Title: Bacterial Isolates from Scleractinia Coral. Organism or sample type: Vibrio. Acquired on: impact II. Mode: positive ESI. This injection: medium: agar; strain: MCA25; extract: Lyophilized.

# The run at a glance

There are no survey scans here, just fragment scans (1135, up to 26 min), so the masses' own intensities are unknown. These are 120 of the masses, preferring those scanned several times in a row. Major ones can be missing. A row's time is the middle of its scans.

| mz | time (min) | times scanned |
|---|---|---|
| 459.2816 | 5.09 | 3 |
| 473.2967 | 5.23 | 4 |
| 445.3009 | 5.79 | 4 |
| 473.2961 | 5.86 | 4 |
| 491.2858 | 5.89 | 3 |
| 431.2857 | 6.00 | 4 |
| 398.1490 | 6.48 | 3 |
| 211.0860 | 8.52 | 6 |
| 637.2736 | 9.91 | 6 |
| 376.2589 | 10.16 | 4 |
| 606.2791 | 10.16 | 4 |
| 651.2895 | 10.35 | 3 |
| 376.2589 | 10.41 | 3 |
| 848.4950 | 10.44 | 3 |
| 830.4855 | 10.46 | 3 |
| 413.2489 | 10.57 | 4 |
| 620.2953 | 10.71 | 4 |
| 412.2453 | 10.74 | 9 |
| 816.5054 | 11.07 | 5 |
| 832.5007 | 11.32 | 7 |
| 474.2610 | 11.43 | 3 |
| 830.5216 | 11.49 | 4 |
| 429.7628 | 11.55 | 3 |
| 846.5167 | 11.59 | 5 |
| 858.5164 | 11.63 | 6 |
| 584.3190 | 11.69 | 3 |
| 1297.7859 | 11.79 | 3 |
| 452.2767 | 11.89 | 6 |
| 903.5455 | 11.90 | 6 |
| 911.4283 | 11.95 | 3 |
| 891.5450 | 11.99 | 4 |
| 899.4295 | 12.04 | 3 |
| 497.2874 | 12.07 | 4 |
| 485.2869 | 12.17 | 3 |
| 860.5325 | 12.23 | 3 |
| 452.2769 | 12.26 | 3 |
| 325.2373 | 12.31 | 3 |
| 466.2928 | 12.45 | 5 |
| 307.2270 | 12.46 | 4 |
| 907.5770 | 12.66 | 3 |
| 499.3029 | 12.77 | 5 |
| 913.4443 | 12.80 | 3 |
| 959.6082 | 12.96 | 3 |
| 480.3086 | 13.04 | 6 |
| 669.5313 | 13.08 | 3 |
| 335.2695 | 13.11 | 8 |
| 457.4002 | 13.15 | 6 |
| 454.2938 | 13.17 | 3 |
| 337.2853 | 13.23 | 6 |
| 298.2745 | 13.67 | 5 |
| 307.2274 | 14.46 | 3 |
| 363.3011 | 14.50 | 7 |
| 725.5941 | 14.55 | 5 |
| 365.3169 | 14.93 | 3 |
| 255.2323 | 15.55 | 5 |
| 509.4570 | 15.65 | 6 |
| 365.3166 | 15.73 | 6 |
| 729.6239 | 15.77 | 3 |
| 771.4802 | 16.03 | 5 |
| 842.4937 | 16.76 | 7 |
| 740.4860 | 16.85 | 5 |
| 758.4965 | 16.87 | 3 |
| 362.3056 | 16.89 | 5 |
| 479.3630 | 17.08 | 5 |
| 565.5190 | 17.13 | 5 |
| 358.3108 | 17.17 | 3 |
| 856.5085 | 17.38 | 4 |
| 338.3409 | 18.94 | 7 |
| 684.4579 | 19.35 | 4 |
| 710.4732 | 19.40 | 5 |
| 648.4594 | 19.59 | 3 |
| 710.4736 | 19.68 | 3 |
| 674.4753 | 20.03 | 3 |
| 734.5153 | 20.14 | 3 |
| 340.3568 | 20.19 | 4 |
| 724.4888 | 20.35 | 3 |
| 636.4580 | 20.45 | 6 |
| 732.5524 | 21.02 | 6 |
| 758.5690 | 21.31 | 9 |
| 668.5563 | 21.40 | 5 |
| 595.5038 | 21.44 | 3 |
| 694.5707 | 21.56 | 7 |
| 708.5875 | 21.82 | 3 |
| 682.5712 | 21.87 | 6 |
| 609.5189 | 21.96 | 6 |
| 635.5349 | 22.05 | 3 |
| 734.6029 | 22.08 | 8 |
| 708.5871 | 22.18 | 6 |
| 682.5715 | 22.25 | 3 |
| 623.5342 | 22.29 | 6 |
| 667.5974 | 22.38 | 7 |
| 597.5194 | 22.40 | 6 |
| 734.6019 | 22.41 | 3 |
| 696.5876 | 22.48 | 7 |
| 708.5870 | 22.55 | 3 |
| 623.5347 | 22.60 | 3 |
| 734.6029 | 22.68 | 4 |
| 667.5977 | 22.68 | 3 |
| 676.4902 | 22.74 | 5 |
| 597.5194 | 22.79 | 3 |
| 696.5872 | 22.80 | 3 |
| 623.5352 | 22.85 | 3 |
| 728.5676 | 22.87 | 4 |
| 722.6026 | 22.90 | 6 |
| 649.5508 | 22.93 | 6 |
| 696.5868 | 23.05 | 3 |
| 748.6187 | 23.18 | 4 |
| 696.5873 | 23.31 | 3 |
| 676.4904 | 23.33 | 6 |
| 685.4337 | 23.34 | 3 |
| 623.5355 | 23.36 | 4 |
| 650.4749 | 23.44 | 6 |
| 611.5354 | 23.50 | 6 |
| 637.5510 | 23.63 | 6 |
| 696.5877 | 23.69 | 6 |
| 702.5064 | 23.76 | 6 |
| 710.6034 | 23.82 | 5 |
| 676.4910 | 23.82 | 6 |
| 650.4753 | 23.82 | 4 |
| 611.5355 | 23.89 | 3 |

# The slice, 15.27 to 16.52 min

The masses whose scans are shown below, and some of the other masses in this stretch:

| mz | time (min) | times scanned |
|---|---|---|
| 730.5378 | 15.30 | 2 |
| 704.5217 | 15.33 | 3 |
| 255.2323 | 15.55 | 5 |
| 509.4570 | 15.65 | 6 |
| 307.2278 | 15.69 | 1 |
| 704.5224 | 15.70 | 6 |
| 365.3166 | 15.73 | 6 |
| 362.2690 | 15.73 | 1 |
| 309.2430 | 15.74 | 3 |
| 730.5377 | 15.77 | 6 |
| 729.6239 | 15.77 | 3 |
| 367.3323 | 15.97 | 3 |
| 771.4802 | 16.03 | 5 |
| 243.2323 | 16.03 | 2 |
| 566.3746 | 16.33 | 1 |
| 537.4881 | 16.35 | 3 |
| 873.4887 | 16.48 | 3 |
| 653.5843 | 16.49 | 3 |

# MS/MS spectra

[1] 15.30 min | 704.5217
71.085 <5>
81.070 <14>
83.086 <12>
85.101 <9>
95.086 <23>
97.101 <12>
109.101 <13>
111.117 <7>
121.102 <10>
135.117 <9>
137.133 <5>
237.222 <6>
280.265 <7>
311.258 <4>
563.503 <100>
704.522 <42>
Fragments are those of a phosphatidylethanolamine. Mass fits PE 33:1, C38H74NO8P, as [M+H]+. Only the total of carbons and double bonds is known.
Fragment ions: 71.085 = C5H11+; 81.070 = C6H9+; 83.086 = C6H11+; 85.101 = C6H13+; 95.086 = C7H11+; 97.101 = C7H13+; 109.101 = C8H13+; 111.117 = C8H15+; 121.102 = C9H13+; 135.117 = C10H15+; 137.133 = C10H17+; 237.222 = C16H29O+; 280.265 = C18H34NO+; 311.258 = C19H35O3+; 563.503 = C36H67O4+; 704.522 = C38H75NO8P+ (precursor)

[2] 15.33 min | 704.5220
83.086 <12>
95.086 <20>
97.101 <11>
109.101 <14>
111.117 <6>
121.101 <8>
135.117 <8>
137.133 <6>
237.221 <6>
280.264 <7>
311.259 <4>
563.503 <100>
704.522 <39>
[M+H]+ of PE 33:1, C38H74NO8P (rule-based lipid annotation).
Fragment ions: 83.086 = C6H11+; 95.086 = C7H11+; 97.101 = C7H13+; 109.101 = C8H13+; 111.117 = C8H15+; 121.101 = C9H13+; 135.117 = C10H15+; 137.133 = C10H17+; 237.221 = C16H29O+; 280.264 = C18H34NO+; 311.259 = C19H35O3+; 563.503 = C36H67O4+; 704.522 = C38H75NO8P+ (precursor)

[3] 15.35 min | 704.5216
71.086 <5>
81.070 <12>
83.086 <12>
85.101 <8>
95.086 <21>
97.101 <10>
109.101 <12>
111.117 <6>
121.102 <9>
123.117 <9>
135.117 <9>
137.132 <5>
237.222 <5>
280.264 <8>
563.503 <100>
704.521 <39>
Lipid: PE 33:1 (C38H74NO8P, [M+H]+).
Fragment ions: 71.086 = C5H11+; 81.070 = C6H9+; 83.086 = C6H11+; 85.101 = C6H13+; 95.086 = C7H11+; 97.101 = C7H13+; 109.101 = C8H13+; 111.117 = C8H15+; 121.102 = C9H13+; 123.117 = C9H15+; 135.117 = C10H15+; 137.132 = C10H17+; 237.222 = C16H29O+; 280.264 = C18H34NO+; 563.503 = C36H67O4+; 704.521 = C38H75NO8P+ (precursor)

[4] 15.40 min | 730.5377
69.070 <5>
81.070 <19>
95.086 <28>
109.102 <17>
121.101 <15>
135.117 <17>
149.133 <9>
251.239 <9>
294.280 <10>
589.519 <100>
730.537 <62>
Fragments are those of a phosphatidylethanolamine. Mass fits PE 35:2, C40H76NO8P, as [M+H]+.
Fragment ions: 69.070 = C5H9+; 81.070 = C6H9+; 95.086 = C7H11+; 109.102 = C8H13+; 121.101 = C9H13+; 135.117 = C10H15+; 149.133 = C11H17+; 294.280 = C19H36NO+; 589.519 = C38H69O4+; 730.537 = C40H77NO8P+ (precursor)

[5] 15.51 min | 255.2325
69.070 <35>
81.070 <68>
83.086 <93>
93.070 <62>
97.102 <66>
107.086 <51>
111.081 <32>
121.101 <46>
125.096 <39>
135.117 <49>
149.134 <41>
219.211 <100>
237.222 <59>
Ion formula C16H31O2+; adduct and structure open. (p = 1.00). Likely class: Fatty Acyls.
Fragment ions: 69.070 = C5H9+; 81.070 = C6H9+; 83.086 = C6H11+; 93.070 = C7H9+; 97.102 = C7H13+; 107.086 = C8H11+; 111.081 = C7H11O+; 121.101 = C9H13+; 125.096 = C8H13O+; 135.117 = C10H15+; 219.211 = C16H27+ (2 H2O lost); 237.222 = C16H29O+ (H2O lost)

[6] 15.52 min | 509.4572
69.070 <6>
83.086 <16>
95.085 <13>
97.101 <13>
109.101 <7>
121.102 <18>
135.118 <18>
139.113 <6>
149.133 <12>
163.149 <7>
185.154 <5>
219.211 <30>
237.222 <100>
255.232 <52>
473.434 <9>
Ion formula C32H61O4+; adduct and structure open. (p = 0.99).
Fragment ions: 69.070 = C5H9+; 83.086 = C6H11+; 95.085 = C7H11+; 97.101 = C7H13+; 109.101 = C8H13+; 121.102 = C9H13+; 135.118 = C10H15+; 139.113 = C9H15O+; 149.133 = C11H17+; 163.149 = C12H19+; 185.154 = C11H21O2+; 219.211 = C16H27+; 237.222 = C16H29O+; 255.232 = C16H31O2+; 473.434 = C32H57O2+ (2 H2O lost)

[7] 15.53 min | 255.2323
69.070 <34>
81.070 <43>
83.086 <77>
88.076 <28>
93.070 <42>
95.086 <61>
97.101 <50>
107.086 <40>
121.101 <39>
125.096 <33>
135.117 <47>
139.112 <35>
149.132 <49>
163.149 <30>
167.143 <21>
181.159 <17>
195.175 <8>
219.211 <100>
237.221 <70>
Ion formula C16H31O2+; adduct and structure open. (p = 1.00).
Fragment ions: 69.070 = C5H9+; 81.070 = C6H9+; 83.086 = C6H11+; 93.070 = C7H9+; 95.086 = C7H11+; 97.101 = C7H13+; 107.086 = C8H11+; 121.101 = C9H13+; 125.096 = C8H13O+; 135.117 = C10H15+; 139.112 = C9H15O+; 167.143 = C11H19O+ (C5H12O lost); 181.159 = C12H21O+ (C4H10O lost); 195.175 = C13H23O+ (C3H8O lost); 219.211 = C16H27+ (2 H2O lost); 237.221 = C16H29O+ (H2O lost)

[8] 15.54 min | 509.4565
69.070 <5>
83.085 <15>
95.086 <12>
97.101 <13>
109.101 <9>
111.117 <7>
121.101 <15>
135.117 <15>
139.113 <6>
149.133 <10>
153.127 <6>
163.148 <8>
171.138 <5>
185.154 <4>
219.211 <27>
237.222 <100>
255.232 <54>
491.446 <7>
Ion formula C32H61O4+; adduct and structure open. (p = 0.99).
Fragment ions: 69.070 = C5H9+; 83.085 = C6H11+; 95.086 = C7H11+; 97.101 = C7H13+; 109.101 = C8H13+; 111.117 = C8H15+; 121.101 = C9H13+; 135.117 = C10H15+; 139.113 = C9H15O+; 149.133 = C11H17+; 153.127 = C10H17O+; 163.148 = C12H19+; 171.138 = C10H19O2+; 185.154 = C11H21O2+; 219.211 = C16H27+; 237.222 = C16H29O+; 255.232 = C16H31O2+; 491.446 = C32H59O3+ (H2O lost)

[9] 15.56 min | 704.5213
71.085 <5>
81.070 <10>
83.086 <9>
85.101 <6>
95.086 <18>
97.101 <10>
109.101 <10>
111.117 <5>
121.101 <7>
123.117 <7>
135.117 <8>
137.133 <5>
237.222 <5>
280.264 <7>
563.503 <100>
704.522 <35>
Lipid: PE 33:1 (C38H74NO8P, [M+H]+). Sum composition; the individual chains are not resolved.
Fragment ions: 71.085 = C5H11+; 81.070 = C6H9+; 83.086 = C6H11+; 85.101 = C6H13+; 95.086 = C7H11+; 97.101 = C7H13+; 109.101 = C8H13+; 111.117 = C8H15+; 121.101 = C9H13+; 123.117 = C9H15+; 135.117 = C10H15+; 137.133 = C10H17+; 237.222 = C16H29O+; 280.264 = C18H34NO+; 563.503 = C36H67O4+; 704.522 = C38H75NO8P+ (precursor)

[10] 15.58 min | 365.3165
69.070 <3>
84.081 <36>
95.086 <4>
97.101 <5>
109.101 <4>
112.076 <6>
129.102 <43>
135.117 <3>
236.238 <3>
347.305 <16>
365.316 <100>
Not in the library, but it fragments like FA 16:1 amide of lysine offset by -18.0106 = -H2O. Ion formula C22H41N2O2+. The formula is firmer than the structure.
Fragment ions: 69.070 = C5H9+; 84.081 = C5H10N+; 95.086 = C7H11+; 97.101 = C7H13+; 109.101 = C8H13+; 112.076 = C6H10NO+; 129.102 = C6H13N2O+; 135.117 = C10H15+; 347.305 = C22H39N2O+ (H2O lost); 365.316 = C22H41N2O2+ (precursor)

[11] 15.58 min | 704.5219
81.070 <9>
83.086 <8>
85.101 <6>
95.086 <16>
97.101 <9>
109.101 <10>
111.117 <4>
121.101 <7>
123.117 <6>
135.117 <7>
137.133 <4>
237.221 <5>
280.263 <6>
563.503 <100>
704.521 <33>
phosphatidylethanolamine; PE 33:1; C38H74NO8P; [M+H]+.
Fragment ions: 81.070 = C6H9+; 83.086 = C6H11+; 85.101 = C6H13+; 95.086 = C7H11+; 97.101 = C7H13+; 109.101 = C8H13+; 111.117 = C8H15+; 121.101 = C9H13+; 123.117 = C9H15+; 135.117 = C10H15+; 137.133 = C10H17+; 237.221 = C16H29O+; 280.263 = C18H34NO+; 563.503 = C36H67O4+; 704.521 = C38H75NO8P+ (precursor)

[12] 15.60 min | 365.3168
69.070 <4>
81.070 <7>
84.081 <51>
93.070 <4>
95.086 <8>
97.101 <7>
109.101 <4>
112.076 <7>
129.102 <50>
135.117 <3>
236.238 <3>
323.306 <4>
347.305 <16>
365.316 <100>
Level 3: related to FA 16:1 amide of lysine, with -H2O (-18.0106 Da). Ion formula C22H41N2O2+. The scaffold is a hypothesis.
Fragment ions: 69.070 = C5H9+; 81.070 = C6H9+; 84.081 = C5H10N+; 93.070 = C7H9+; 95.086 = C7H11+; 97.101 = C7H13+; 109.101 = C8H13+; 112.076 = C6H10NO+; 129.102 = C6H13N2O+; 135.117 = C10H15+; 347.305 = C22H39N2O+ (H2O lost); 365.316 = C22H41N2O2+ (precursor)

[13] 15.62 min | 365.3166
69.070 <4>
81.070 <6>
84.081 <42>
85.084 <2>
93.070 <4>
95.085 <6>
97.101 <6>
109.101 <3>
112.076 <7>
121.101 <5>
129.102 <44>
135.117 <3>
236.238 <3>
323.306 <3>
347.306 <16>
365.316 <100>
Level 3: related to FA 16:1 amide of lysine, with -H2O (-18.0106 Da). That gives C22H41N2O2+. The scaffold is a hypothesis.
Fragment ions: 69.070 = C5H9+; 81.070 = C6H9+; 84.081 = C5H10N+; 93.070 = C7H9+; 95.085 = C7H11+; 97.101 = C7H13+; 109.101 = C8H13+; 112.076 = C6H10NO+; 121.101 = C9H13+; 129.102 = C6H13N2O+; 135.117 = C10H15+; 347.306 = C22H39N2O+ (H2O lost); 365.316 = C22H41N2O2+ (precursor)

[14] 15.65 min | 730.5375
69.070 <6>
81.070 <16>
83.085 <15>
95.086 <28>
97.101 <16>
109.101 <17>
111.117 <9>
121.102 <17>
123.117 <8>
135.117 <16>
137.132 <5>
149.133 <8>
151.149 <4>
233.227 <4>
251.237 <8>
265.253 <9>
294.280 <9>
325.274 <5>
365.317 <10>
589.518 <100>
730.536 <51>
Level 3: PE 35:2 | C40H76NO8P | [M+H]+. Sum composition; the individual chains are not resolved.
Fragment ions: 69.070 = C5H9+; 81.070 = C6H9+; 83.085 = C6H11+; 95.086 = C7H11+; 97.101 = C7H13+; 109.101 = C8H13+; 111.117 = C8H15+; 121.102 = C9H13+; 123.117 = C9H15+; 135.117 = C10H15+; 137.132 = C10H17+; 149.133 = C11H17+; 151.149 = C11H19+; 233.227 = C17H29+; 251.237 = C17H31O+; 265.253 = C18H33O+; 294.280 = C19H36NO+; 325.274 = C20H37O3+; 589.518 = C38H69O4+; 730.536 = C40H77NO8P+ (precursor)

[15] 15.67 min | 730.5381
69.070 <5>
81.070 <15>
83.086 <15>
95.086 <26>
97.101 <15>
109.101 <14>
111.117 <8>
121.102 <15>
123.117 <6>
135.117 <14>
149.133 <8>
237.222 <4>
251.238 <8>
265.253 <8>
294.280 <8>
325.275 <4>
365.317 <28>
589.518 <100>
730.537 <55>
Lipid: PE 35:2 (C40H76NO8P, [M+H]+). Only the total of carbons and double bonds is known.
Fragment ions: 69.070 = C5H9+; 81.070 = C6H9+; 83.086 = C6H11+; 95.086 = C7H11+; 97.101 = C7H13+; 109.101 = C8H13+; 111.117 = C8H15+; 121.102 = C9H13+; 123.117 = C9H15+; 135.117 = C10H15+; 149.133 = C11H17+; 237.222 = C16H29O+; 251.238 = C17H31O+; 265.253 = C18H33O+; 294.280 = C19H36NO+; 325.275 = C20H37O3+; 589.518 = C38H69O4+; 730.537 = C40H77NO8P+ (precursor)

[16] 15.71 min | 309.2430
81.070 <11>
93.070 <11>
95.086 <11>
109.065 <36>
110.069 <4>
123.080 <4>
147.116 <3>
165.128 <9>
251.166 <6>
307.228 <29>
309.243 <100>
Ion C19H33O3+, likely [M+H]+ of C19H32O3; structure open. (p = 0.96).
Fragment ions: 81.070 = C6H9+; 93.070 = C7H9+; 95.086 = C7H11+; 109.065 = C7H9O+; 123.080 = C8H11O+; 147.116 = C11H15+; 165.128 = C11H17O+; 251.166 = C15H23O3+ (C4H10 lost); 309.243 = C19H33O3+ (precursor)
Chance of each structure for C19H32O3 [M+H]+: CCCCCc1cc(C)c(CCCCCCCCC(=O)O)o1, p=0.06; 8-(3,4-dimethyl-5-pentylfuran-2-yl)octanoic acid, CCCCCc1oc(CCCCCCCC(=O)O)c(C)c1C, p=0.05; 9-(3,4-dimethyl-5-butylfuran-2-yl)-nonanoic acid, CCCCc1oc(CCCCCCCCC(=O)O)c(C)c1C, p=0.04; 9-(4-methyl-5-pentylfuran-2-yl)nonanoic acid, CCCCCc1oc(CCCCCCCCC(=O)O)cc1C, p=0.03; none of these, p=0.82

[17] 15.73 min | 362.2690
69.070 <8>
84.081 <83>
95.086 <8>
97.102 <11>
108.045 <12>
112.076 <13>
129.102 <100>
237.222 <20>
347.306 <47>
Fragments with one fitting formula: 97.102 C7H13+, 95.086 C7H11+, 84.081 C5H10N+, 69.070 C5H9+.

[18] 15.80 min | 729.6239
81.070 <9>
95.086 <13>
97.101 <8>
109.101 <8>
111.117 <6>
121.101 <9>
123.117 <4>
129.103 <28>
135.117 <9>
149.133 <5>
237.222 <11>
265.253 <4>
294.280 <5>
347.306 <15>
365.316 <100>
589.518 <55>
Ion C44H81N4O4+, likely [2M+H]+ of C22H40N2O2; structure open. (p = 0.77). Likely class: Carboxylic acids and derivatives. Another ion of the same compound would help confirm this.
Fragment ions: 81.070 = C6H9+; 95.086 = C7H11+; 97.101 = C7H13+; 109.101 = C8H13+; 111.117 = C8H15+; 121.101 = C9H13+; 123.117 = C9H15+; 129.103 = C6H13N2O+; 135.117 = C10H15+; 149.133 = C11H17+; 237.222 = C16H29O+; 265.253 = C18H33O+; 294.280 = C19H36NO+; 347.306 = C22H39N2O+; 365.316 = C22H41N2O2+; 589.518 = C38H69O4+

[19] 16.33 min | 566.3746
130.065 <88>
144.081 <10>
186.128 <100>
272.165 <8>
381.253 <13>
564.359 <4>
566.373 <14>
Fragments with one fitting formula: 144.081 C10H10N+, 130.065 C9H8N+.

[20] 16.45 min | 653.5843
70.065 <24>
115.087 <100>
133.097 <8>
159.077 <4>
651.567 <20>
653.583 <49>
Ion C39H77N2O5+, likely [M+H]+ of C39H76N2O5; structure open. (p = 0.99). Likely class: Carboxylic acids and derivatives.
Fragment ions: 70.065 = C4H8N+; 115.087 = C5H11N2O+; 133.097 = C5H13N2O2+; 159.077 = C6H11N2O3+; 653.583 = C39H77N2O5+ (precursor)
Chance of each structure for C39H76N2O5 [M+H]+: CCCCCCCCCCCCCCCCC(=O)OC(CCCCCCCCCCCCCC)CC(=O)NC(CCCN)C(=O)O, p=0.15; CC(C)CCCCCCCCCCCCCC(=O)OC(CCCCCCCCCCCC(C)C)CC(=O)NC(CCCN)C(=O)O (in silico), p=0.06; CCCCCCCCCCCCCCCCC(=O)OC(CCCCCCCC)CCCCCCCC(=O)NC(CCCN)C(=O)O, p=0.03; none of these, p=0.76

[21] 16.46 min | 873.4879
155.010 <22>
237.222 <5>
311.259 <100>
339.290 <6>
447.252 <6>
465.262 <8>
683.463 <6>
Ion C41H79O15P2+, likely [M+H]+ of C41H78O15P2; structure open. (p = 0.77). Likely class: Glycerophospholipids.
Fragment ions: 155.010 = C3H8O5P+; 237.222 = C16H29O+; 311.259 = C19H35O3+; 339.290 = C21H39O3+; 683.463 = C38H68O8P+
Chance of each structure for C41H78O15P2 [M+H]+: CCCCCCC=CCCCCCCCC(=O)OCC(O)COP(=O)(O)OCC(O)COP(=O)(O)OCC(O)COC(=O)CCCCCCCC=CCCCCCC, p=0.20; none of these, p=0.80

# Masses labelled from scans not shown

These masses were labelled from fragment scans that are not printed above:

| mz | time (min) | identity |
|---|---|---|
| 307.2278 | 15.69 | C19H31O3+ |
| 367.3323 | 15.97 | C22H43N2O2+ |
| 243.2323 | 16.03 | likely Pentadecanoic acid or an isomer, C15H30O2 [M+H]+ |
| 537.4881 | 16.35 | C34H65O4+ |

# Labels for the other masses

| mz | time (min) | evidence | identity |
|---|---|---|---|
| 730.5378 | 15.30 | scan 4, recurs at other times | PE 35:2, C40H76NO8P [M+H]+ (perhaps background, or a peak's tail) |
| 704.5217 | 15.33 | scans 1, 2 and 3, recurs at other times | PE 33:1, C38H74NO8P [M+H]+ (perhaps background, or a peak's tail) |
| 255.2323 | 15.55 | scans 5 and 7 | C16H31O2+ |
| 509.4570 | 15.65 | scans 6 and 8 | C32H61O4+ |
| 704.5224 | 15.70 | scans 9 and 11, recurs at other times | PE 33:1, C38H74NO8P [M+H]+ (perhaps background, or a peak's tail) |
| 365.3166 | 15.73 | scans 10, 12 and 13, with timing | probably [M+H]+ of the molecule that gives 729.6239 (C22H40N2O2) |
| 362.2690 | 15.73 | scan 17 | unassigned |
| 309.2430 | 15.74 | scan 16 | probably C19H32O3 [M+H]+ |
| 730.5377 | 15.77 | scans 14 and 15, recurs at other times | PE 35:2, C40H76NO8P [M+H]+ (perhaps background, or a peak's tail) |
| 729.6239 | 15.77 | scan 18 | probably C22H40N2O2 [2M+H]+ |
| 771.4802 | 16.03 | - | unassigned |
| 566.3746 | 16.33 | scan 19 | unassigned |
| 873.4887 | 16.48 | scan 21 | probably C41H78O15P2 [M+H]+ |
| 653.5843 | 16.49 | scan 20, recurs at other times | probably C39H76N2O5 [M+H]+ (perhaps background, or a peak's tail) |

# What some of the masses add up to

- At 15.77 min, 2 masses probably come from one molecule, C22H40N2O2: 729.6239 [2M+H]+ and 365.3166 [M+H]+.